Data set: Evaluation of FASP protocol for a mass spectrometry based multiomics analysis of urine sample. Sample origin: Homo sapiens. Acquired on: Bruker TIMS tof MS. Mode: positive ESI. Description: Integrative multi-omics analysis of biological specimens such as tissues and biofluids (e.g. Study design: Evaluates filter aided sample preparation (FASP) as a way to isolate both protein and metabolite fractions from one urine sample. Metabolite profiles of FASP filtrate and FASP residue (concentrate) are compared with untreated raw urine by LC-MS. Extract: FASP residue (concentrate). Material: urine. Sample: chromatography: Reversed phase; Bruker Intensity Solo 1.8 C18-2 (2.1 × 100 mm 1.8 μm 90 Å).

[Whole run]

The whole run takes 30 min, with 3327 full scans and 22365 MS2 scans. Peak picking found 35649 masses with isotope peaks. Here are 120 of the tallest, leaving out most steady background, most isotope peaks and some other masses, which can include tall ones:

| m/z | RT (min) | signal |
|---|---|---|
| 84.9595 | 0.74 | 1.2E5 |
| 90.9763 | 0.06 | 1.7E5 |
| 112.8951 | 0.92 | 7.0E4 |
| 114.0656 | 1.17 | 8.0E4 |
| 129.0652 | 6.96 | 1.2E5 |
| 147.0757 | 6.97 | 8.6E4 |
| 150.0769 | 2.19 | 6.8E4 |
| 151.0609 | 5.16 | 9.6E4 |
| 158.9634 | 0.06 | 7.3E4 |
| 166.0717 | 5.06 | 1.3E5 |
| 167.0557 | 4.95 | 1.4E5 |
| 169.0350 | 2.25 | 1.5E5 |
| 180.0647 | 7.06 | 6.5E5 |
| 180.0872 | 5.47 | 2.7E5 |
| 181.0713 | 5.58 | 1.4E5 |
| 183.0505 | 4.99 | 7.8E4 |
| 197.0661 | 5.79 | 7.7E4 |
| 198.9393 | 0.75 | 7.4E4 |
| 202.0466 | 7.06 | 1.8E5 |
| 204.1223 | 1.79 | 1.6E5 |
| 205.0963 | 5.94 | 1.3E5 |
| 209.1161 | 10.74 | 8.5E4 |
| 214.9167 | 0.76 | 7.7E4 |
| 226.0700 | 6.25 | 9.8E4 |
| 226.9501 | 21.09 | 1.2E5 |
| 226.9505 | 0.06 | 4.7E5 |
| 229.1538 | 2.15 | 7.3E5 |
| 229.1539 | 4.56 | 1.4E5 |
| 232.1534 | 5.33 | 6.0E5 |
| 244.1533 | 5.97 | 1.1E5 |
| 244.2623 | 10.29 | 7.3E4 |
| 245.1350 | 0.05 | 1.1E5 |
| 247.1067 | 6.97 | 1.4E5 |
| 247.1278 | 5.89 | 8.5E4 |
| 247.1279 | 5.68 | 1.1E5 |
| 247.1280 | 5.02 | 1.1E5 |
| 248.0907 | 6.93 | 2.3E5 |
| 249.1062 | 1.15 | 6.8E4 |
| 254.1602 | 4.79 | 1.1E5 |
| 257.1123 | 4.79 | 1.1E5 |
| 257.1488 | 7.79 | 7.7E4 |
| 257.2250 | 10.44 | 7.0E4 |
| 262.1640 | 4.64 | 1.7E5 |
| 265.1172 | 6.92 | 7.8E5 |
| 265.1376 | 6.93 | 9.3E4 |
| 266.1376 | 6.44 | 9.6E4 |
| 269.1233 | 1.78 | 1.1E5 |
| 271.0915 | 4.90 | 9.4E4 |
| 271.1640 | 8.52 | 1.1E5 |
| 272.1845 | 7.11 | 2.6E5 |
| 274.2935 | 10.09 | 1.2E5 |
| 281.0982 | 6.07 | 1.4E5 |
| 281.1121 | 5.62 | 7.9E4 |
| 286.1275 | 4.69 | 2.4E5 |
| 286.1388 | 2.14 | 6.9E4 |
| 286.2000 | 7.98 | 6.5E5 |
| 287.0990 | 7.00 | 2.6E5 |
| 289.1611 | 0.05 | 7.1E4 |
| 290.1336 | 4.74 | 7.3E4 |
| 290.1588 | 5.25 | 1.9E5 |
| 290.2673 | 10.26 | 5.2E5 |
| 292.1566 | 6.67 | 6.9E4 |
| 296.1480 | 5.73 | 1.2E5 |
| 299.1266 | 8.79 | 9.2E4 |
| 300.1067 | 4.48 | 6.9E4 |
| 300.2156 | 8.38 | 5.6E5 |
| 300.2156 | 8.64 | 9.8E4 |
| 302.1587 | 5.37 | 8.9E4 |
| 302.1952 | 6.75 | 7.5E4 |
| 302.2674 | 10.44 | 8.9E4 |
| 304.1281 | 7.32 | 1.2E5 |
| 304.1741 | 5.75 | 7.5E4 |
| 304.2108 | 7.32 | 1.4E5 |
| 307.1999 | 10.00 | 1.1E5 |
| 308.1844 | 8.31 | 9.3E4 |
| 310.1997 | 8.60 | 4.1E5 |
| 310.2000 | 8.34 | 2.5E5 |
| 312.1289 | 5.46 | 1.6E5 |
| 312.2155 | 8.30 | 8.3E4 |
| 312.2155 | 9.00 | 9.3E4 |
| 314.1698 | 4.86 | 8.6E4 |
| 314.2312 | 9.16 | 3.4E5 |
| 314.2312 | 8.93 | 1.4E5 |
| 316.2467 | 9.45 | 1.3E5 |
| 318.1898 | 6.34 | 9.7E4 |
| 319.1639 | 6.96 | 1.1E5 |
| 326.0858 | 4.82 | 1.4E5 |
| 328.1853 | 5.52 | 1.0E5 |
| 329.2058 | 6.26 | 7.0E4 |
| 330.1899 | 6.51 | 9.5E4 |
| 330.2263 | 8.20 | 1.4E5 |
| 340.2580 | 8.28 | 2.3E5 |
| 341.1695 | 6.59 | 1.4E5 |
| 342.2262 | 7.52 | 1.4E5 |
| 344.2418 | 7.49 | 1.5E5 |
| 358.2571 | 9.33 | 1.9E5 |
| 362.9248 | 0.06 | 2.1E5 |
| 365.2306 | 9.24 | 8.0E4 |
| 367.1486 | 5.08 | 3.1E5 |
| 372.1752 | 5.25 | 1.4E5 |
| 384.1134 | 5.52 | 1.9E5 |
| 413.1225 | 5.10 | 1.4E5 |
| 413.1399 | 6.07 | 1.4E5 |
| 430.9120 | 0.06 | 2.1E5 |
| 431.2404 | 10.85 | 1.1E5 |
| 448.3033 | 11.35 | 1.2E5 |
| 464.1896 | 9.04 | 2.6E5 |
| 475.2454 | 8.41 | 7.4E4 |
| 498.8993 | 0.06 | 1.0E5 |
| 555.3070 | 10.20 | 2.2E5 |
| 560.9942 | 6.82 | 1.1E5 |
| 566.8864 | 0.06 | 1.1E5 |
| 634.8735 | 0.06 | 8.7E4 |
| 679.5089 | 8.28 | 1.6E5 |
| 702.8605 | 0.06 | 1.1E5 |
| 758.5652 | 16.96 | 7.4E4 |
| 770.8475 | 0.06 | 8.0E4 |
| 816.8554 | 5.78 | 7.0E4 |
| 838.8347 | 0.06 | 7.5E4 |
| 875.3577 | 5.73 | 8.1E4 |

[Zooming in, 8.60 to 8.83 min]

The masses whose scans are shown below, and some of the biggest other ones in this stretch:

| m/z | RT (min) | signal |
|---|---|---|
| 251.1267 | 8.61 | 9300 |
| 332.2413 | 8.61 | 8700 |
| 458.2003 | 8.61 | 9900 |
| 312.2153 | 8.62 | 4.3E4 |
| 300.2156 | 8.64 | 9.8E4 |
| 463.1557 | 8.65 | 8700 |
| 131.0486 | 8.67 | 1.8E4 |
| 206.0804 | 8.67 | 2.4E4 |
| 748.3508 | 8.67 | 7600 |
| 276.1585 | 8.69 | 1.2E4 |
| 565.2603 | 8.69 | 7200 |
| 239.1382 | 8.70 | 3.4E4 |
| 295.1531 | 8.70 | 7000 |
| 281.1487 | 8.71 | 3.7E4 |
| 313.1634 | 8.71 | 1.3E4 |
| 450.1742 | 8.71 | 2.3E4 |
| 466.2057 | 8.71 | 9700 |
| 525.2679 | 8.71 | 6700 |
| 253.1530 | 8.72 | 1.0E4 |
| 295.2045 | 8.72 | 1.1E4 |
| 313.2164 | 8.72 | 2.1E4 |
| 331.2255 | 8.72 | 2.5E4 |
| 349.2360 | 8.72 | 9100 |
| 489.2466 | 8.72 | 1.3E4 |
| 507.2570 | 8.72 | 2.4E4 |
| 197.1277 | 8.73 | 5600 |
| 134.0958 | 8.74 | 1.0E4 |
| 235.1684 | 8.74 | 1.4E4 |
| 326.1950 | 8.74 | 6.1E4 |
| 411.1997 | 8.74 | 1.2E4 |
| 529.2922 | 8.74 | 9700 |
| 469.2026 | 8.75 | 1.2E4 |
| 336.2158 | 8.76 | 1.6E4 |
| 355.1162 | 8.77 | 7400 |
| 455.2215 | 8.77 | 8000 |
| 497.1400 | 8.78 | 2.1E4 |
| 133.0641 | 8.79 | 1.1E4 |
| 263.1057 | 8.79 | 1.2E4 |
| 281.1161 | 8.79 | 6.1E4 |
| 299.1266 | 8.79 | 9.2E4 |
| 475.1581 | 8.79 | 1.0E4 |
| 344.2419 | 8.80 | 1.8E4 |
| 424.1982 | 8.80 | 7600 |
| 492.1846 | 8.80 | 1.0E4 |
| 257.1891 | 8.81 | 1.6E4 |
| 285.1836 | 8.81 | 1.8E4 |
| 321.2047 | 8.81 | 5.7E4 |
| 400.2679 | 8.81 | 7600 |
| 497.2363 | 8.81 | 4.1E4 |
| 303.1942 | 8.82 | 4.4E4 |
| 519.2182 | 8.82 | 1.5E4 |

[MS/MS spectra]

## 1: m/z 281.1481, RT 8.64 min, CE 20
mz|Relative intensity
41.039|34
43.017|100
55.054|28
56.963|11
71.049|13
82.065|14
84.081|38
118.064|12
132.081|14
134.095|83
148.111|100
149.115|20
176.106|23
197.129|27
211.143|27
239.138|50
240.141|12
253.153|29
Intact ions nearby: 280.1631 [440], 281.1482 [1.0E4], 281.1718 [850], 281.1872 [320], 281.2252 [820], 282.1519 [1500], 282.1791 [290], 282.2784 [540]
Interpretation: Precursor loses CO to 253.153, C2H2O to 239.138. The ion is C14H21N2O4+. A better scan would help confirm this.
Possible structures for C14H20N2O4 [M+H]+ (probability):
- CC(=O)NC(CCCCn1c(C)ccc1C=O)C(=O)O (in silico) (0.12)
- CC(=O)NC1C=CC(CCC(NC(C)=O)C(=O)O)C=C1 (0.08)
- CC(=O)NC(CCCCn1cccc1C(C)=O)C(=O)O (in silico) (0.04)
- other (0.76)

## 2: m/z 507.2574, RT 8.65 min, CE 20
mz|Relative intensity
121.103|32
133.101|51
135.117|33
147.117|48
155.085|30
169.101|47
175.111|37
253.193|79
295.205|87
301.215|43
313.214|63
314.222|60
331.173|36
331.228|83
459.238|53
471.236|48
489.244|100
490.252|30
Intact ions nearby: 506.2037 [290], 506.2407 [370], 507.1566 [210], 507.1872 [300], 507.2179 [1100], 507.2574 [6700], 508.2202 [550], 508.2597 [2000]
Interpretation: Precursor loses 2 H2O to 471.236. Best ion formula, uncertain: C27H39O9+.

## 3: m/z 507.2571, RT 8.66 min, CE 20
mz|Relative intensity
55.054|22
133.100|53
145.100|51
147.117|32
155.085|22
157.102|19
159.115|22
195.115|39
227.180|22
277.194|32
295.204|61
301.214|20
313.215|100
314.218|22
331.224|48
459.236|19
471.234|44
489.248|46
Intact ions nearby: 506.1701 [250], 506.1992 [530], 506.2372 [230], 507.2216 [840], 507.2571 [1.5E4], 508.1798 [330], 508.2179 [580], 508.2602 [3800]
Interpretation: Fragment formulas: 489.248 C27H37O8+, 331.224 C21H31O3+, 313.215 C21H29O2+, 295.204 C21H27O+, 145.100 C11H13+, 133.100 C10H13+. The ion is C27H39O9+.
Possible structures (probability):
- Cortolone-3-glucuronide, CC12CC(OC3OC(C(=O)O)C(O)C(O)C3O)CCC1CCC1C2C(=O)CC2(C)C1CCC2(O)C(O)CO as [M+H-2H2O]+ (0.18)
- CC12CCC(OC3OC(C(=O)O)C(O)C(O)C3O)CC1CCC1C2C(O)CC2(C)C1CCC2(O)C(=O)CO as [M+H-2H2O]+ (0.11)
- CC12CC(=O)C3C(CCC4CC(OC5OC(C(=O)O)C(O)C(O)C5O)CCC43C)C1CCC2C(=O)CO as [M+H-H2O]+ (0.06)
- CC12CC(=O)C3C(CCC4CC(O)CCC43C)C1CCC2C(=O)COC1OC(C(=O)O)C(O)C(O)C1O as [M+H-H2O]+ (0.04)
- other (0.61)

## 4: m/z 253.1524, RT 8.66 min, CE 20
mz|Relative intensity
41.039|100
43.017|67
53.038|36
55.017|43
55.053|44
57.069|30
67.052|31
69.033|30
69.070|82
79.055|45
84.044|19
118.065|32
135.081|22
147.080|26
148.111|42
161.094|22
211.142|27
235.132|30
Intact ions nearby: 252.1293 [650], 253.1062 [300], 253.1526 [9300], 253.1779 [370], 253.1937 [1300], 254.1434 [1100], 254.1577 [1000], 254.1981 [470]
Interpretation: Comes out with scan 1, whose fragments include this mass, so it may be a piece formed before the scan. Going by this scan only: Precursor loses C2H2O to 211.142. Small ions: 148.111 C10H14N+, 69.070 C5H9+, 55.017 C3H3O+, 43.017 C2H3O+, 41.039 C3H5+. No formula scored well. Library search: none.

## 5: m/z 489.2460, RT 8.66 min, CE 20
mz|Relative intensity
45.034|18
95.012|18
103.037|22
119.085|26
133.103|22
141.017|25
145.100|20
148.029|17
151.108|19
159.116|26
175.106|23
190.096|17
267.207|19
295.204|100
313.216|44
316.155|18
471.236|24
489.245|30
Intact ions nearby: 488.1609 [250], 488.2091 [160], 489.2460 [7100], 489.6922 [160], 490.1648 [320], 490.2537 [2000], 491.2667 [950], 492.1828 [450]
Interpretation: Appears at about the same time as scan 3, which has this ion among its fragments, so it may be a piece formed before the scan. Without that clue: Assigned product ions: 313.216 C21H29O2+, 295.204 C21H27O+, 119.085 C9H11+. The ion is C27H37O8+.

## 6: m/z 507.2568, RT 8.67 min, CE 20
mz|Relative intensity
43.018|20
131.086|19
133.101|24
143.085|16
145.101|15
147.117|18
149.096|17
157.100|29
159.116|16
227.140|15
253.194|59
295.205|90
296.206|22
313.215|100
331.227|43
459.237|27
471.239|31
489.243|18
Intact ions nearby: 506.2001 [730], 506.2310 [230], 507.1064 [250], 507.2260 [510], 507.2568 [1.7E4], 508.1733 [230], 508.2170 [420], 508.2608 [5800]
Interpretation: Precursor loses C6H8O6 to 331.227. Best ion formula, uncertain: C27H39O9+.

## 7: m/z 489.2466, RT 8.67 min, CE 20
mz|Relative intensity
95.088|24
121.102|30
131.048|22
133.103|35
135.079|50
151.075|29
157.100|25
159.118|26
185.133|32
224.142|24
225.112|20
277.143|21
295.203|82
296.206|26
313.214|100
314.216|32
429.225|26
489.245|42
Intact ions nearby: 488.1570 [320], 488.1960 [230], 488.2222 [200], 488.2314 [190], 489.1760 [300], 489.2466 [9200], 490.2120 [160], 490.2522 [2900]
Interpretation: Elutes with scan 3, which has this ion among its fragments, so it may be a piece broken off in the ion source. Without that clue: Precursor loses C2H4O2 to 429.225, C6H8O6 to 313.214. Peaks explained: 313.214 C21H29O2+, 185.133 C14H17+. Best ion formula, uncertain: C27H37O8+.

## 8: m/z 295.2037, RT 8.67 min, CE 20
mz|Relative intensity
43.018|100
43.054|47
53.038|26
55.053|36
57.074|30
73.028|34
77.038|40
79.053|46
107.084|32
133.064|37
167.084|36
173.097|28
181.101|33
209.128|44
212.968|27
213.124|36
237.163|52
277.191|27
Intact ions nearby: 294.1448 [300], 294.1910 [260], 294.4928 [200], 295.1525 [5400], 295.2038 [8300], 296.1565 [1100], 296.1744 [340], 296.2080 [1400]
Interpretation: Appears at about the same time as scan 2, whose fragments include this mass, so it may be a piece formed before the scan. Going by this scan only: Best ion formula, uncertain: C21H27O+. Possibly formed in the source.

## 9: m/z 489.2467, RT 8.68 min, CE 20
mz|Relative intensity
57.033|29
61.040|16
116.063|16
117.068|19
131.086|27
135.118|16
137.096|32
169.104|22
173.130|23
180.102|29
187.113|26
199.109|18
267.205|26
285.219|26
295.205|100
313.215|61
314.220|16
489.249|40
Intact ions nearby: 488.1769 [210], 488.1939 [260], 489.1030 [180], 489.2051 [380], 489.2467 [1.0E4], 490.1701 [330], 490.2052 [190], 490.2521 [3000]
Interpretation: Appears at about the same time as scan 3, whose fragments include this mass, so it may be a piece broken off in the ion source. From this scan alone: Precursor loses C6H8O6 to 313.215. Best ion formula, uncertain: C27H37O8+. This ion alone may not settle the call.

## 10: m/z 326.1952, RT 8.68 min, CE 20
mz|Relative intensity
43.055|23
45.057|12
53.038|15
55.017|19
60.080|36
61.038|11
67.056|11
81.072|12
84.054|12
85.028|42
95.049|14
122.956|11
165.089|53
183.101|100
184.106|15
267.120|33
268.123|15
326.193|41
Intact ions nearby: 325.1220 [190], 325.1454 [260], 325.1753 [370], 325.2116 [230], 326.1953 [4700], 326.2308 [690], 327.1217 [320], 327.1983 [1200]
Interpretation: Fragment formulas: 183.101 C10H15O3+, 85.028 C4H5O2+, 60.080 C3H10N+, 43.055 C3H7+. [M+H]+ of CAR 10:3;O, C17H27NO5 (rule-based lipid annotation). The places of the oxygens and of any double bond are not determined.

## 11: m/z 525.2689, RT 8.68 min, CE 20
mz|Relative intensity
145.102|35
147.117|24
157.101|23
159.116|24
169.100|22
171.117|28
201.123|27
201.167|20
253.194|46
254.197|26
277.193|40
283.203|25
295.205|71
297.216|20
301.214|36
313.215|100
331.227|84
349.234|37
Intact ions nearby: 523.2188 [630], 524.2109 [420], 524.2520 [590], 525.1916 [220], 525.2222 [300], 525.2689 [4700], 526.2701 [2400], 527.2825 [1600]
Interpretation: Best ion formula, uncertain: C27H41O10+. A better scan would help confirm this.

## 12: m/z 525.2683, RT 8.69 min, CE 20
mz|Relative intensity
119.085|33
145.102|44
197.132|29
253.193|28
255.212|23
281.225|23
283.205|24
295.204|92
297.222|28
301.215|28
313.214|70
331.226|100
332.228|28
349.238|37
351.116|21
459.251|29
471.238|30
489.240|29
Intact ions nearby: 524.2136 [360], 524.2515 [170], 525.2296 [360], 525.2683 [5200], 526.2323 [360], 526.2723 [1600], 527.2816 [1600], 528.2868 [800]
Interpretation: Precursor loses 3 H2O to 471.238, C6H8O6 to 349.238. Best ion formula, uncertain: C27H41O10+. A better scan would help confirm this.

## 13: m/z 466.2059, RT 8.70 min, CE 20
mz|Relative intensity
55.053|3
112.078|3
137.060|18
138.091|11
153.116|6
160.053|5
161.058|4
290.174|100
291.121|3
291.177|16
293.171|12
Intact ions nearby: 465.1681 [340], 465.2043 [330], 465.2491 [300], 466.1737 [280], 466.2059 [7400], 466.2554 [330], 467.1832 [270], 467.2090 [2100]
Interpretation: Precursor loses C6H8O6 to 290.174. Best ion formula, uncertain: C23H32NO9+. A better scan would help confirm this.

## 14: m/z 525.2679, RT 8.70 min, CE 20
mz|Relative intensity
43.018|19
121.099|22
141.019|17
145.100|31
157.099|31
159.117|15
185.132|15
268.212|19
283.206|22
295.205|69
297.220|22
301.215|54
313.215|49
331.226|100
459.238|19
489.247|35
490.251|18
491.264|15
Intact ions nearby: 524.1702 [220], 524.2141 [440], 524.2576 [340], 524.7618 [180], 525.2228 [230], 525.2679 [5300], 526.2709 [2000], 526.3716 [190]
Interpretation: Precursor loses 2 H2O to 489.247. Best ion formula, uncertain: C27H41O10+.
Possible structures for C27H40O10 [M+H]+ (probability):
- CC12CC(=O)C3C(CCC4CC(OC5OC(C(=O)O)C(O)C(O)C5O)CCC43C)C1CCC2C(=O)CO (0.37)
- other (0.63)

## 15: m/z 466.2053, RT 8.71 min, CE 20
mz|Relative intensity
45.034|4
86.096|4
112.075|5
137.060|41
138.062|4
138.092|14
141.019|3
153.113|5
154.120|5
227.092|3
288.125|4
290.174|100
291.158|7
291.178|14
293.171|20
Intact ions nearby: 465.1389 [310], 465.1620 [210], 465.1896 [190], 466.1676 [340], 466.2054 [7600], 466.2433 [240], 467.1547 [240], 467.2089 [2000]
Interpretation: Precursor loses C6H8O6 to 290.174. Best ion formula, uncertain: C23H32NO9+.

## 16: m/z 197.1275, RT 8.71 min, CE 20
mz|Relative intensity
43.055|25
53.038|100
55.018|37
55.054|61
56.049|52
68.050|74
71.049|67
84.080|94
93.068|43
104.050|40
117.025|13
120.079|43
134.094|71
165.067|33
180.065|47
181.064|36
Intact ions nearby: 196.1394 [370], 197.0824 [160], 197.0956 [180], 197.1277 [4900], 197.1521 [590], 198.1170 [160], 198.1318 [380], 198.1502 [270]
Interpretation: Fragments: 84.080 C5H10N+, 71.049 C4H7O+, 53.038 C4H5+. Best ion formula, uncertain: C10H17N2O2+. Possibly formed in the source.

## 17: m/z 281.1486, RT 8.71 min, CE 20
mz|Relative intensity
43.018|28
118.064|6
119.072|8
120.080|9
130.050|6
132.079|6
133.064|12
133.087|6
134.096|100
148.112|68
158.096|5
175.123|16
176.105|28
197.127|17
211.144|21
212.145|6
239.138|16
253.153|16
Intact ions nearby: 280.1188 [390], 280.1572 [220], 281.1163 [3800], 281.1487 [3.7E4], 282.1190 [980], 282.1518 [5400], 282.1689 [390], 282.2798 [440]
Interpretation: Precursor loses CO to 253.153, C2H2O to 239.138. The ion is C14H21N2O4+. A better scan would help confirm this.
Possible structures for C14H20N2O4 [M+H]+ (probability):
- CC(=O)NC(CCCCn1c(C)ccc1C=O)C(=O)O (in silico) (0.12)
- CC(=O)NC1C=CC(CCC(NC(C)=O)C(=O)O)C=C1 (0.08)
- CC(=O)NC(CCCCn1cccc1C(C)=O)C(=O)O (in silico) (0.04)
- other (0.76)

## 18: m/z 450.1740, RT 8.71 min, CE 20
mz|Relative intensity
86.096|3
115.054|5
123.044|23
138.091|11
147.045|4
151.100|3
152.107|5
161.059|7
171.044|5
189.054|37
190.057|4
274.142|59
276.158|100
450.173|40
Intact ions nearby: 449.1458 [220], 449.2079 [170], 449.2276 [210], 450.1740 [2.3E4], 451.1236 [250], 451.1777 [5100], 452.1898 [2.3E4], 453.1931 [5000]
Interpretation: Precursor loses C6H8O6 to 274.142. Likely formula C22H27NO9 ([M+H]+, ion C22H28NO9+).

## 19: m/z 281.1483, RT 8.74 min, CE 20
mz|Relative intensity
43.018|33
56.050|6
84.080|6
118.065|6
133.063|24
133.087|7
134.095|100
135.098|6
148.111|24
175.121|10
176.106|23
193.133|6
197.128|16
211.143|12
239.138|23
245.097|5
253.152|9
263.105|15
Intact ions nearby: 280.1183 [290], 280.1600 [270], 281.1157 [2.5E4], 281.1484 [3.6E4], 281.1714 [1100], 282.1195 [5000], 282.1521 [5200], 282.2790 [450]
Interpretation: Precursor loses C2H2O to 239.138. The ion is C14H21N2O4+. A better scan would help confirm this.
Possible structures for C14H20N2O4 [M+H]+ (probability):
- CC(=O)NC(CCCCn1c(C)ccc1C=O)C(=O)O (in silico) (0.12)
- CC(=O)NC1C=CC(CCC(NC(C)=O)C(=O)O)C=C1 (0.08)
- CC(=O)NC(CCCCn1cccc1C(C)=O)C(=O)O (in silico) (0.04)
- other (0.76)

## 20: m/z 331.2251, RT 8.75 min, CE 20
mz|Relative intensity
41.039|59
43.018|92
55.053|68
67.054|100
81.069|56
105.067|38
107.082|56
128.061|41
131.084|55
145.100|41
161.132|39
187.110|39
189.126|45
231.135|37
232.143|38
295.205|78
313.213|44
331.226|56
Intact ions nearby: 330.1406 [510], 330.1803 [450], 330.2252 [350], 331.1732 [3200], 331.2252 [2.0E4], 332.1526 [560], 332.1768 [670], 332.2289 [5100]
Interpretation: Precursor loses 2 H2O to 295.205. Small ions: 161.132 C12H17+, 145.100 C11H13+, 67.054 C5H7+, 43.018 C2H3O+, 41.039 C3H5+. No formula scored well. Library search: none.

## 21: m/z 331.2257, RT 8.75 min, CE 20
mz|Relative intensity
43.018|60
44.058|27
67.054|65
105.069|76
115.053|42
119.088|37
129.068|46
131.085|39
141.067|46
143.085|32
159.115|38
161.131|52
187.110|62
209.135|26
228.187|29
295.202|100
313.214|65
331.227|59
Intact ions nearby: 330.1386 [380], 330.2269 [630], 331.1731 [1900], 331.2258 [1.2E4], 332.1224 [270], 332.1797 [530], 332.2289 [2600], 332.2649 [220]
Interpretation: The ion is C21H31O3+.

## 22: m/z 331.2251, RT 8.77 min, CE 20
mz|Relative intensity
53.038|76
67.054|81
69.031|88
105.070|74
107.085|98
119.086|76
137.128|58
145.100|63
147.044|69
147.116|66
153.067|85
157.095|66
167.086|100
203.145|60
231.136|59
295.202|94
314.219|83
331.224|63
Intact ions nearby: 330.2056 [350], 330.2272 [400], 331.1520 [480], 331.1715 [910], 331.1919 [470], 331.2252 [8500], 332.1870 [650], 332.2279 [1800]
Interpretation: Assigned product ions: 107.085 C8H11+, 67.054 C5H7+. The ion is C21H31O3+.

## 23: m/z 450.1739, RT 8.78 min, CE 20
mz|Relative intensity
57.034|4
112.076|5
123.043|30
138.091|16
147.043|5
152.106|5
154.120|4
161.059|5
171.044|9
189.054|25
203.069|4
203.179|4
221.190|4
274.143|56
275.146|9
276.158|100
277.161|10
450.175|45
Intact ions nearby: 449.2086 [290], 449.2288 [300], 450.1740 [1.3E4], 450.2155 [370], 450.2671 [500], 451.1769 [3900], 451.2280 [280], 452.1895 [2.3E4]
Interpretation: Precursor loses C6H8O6 to 274.143. Best ion formula, uncertain: C22H28NO9+. A better scan would help confirm this.

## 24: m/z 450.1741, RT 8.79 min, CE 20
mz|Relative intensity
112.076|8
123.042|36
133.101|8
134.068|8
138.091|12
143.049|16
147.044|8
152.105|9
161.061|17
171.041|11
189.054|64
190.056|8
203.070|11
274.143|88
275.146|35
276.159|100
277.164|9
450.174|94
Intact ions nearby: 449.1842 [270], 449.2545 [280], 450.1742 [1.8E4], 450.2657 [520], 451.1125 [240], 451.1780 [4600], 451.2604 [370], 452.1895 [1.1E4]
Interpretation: Precursor loses C6H8O6 to 274.143. Best ion formula, uncertain: C22H28NO9+. A better scan would help confirm this.

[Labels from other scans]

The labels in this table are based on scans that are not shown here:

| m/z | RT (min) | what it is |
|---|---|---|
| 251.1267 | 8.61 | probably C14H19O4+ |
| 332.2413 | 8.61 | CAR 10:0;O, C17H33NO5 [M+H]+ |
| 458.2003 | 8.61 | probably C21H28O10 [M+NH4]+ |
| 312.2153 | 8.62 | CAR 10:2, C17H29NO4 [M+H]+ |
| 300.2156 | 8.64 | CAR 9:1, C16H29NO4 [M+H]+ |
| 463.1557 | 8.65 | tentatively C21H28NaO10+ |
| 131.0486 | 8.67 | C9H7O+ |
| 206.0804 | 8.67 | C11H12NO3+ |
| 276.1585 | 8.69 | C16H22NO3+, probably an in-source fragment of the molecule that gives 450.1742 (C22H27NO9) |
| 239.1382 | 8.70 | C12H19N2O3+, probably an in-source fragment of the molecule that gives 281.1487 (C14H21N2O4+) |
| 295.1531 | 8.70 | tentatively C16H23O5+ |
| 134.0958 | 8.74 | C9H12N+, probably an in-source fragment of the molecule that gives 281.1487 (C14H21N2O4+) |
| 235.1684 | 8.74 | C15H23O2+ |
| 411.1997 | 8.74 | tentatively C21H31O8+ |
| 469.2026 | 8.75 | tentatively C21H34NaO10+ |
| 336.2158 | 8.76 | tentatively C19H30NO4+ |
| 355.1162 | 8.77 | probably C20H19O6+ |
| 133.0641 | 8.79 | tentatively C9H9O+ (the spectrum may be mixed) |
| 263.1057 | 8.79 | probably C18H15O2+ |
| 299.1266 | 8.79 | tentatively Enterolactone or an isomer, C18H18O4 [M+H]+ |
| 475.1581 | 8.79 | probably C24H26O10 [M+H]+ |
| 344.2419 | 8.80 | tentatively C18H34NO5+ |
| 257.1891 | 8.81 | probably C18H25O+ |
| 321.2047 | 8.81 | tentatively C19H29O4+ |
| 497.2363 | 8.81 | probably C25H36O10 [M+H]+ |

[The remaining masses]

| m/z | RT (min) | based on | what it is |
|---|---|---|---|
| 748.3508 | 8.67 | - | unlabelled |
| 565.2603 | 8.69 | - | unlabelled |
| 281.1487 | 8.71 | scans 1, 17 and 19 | probably C14H21N2O4+ |
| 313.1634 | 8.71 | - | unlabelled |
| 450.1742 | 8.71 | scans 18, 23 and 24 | probably C22H27NO9 [M+H]+ |
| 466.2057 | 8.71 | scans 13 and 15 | tentatively C23H32NO9+ |
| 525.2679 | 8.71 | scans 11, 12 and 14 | tentatively C27H41O10+ |
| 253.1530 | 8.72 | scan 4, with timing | probably an in-source fragment of the molecule that gives 281.1487 (C14H21N2O4+) |
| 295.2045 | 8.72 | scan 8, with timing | C21H27O+, probably an in-source fragment of the molecule that gives 525.2679 (tentatively C27H41O10+) |
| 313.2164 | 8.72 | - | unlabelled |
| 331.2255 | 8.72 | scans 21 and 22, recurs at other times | probably C21H31O3+ (perhaps background, or a peak's tail) |
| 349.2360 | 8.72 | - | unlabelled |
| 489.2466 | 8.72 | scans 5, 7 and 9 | C27H37O8+ |
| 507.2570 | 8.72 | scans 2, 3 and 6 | tentatively C27H39O9+ |
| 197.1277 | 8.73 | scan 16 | tentatively C10H17N2O2+ |
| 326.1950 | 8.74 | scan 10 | CAR 10:3;O, C17H27NO5 [M+H]+ |
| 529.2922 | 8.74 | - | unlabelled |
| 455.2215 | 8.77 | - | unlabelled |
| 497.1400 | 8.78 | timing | probably [M+Na]+ of the molecule that gives 475.1581 (C24H26O10) |
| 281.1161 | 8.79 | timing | probably [M+H-H2O]+ of the molecule that gives 299.1266 (tentatively Enterolactone or an isomer) |
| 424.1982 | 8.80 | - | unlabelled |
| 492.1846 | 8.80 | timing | probably [M+NH4]+ of the molecule that gives 475.1581 (C24H26O10) |
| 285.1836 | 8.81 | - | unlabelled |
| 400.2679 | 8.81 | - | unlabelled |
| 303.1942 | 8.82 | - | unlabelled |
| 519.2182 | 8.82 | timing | probably [M+Na]+ of the molecule that gives 497.2363 (C25H36O10) |

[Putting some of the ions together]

- At 8.71 min, 2 masses probably come from one molecule, C22H27NO9: 450.1742 [M+H]+ and 276.1585 fragment.
- At 8.79 min, 2 masses probably come from one molecule, tentatively Enterolactone or an isomer (C18H18O4): 299.1266 [M+H]+ and 281.1161 [M+H-H2O]+.
- At 8.79 min, 3 masses probably come from one molecule, C24H26O10: 475.1581 [M+H]+, 497.1400 [M+Na]+ and 492.1846 [M+NH4]+.
- At 8.81 min, 2 masses probably come from one molecule, C25H36O10: 497.2363 [M+H]+ and 519.2182 [M+Na]+.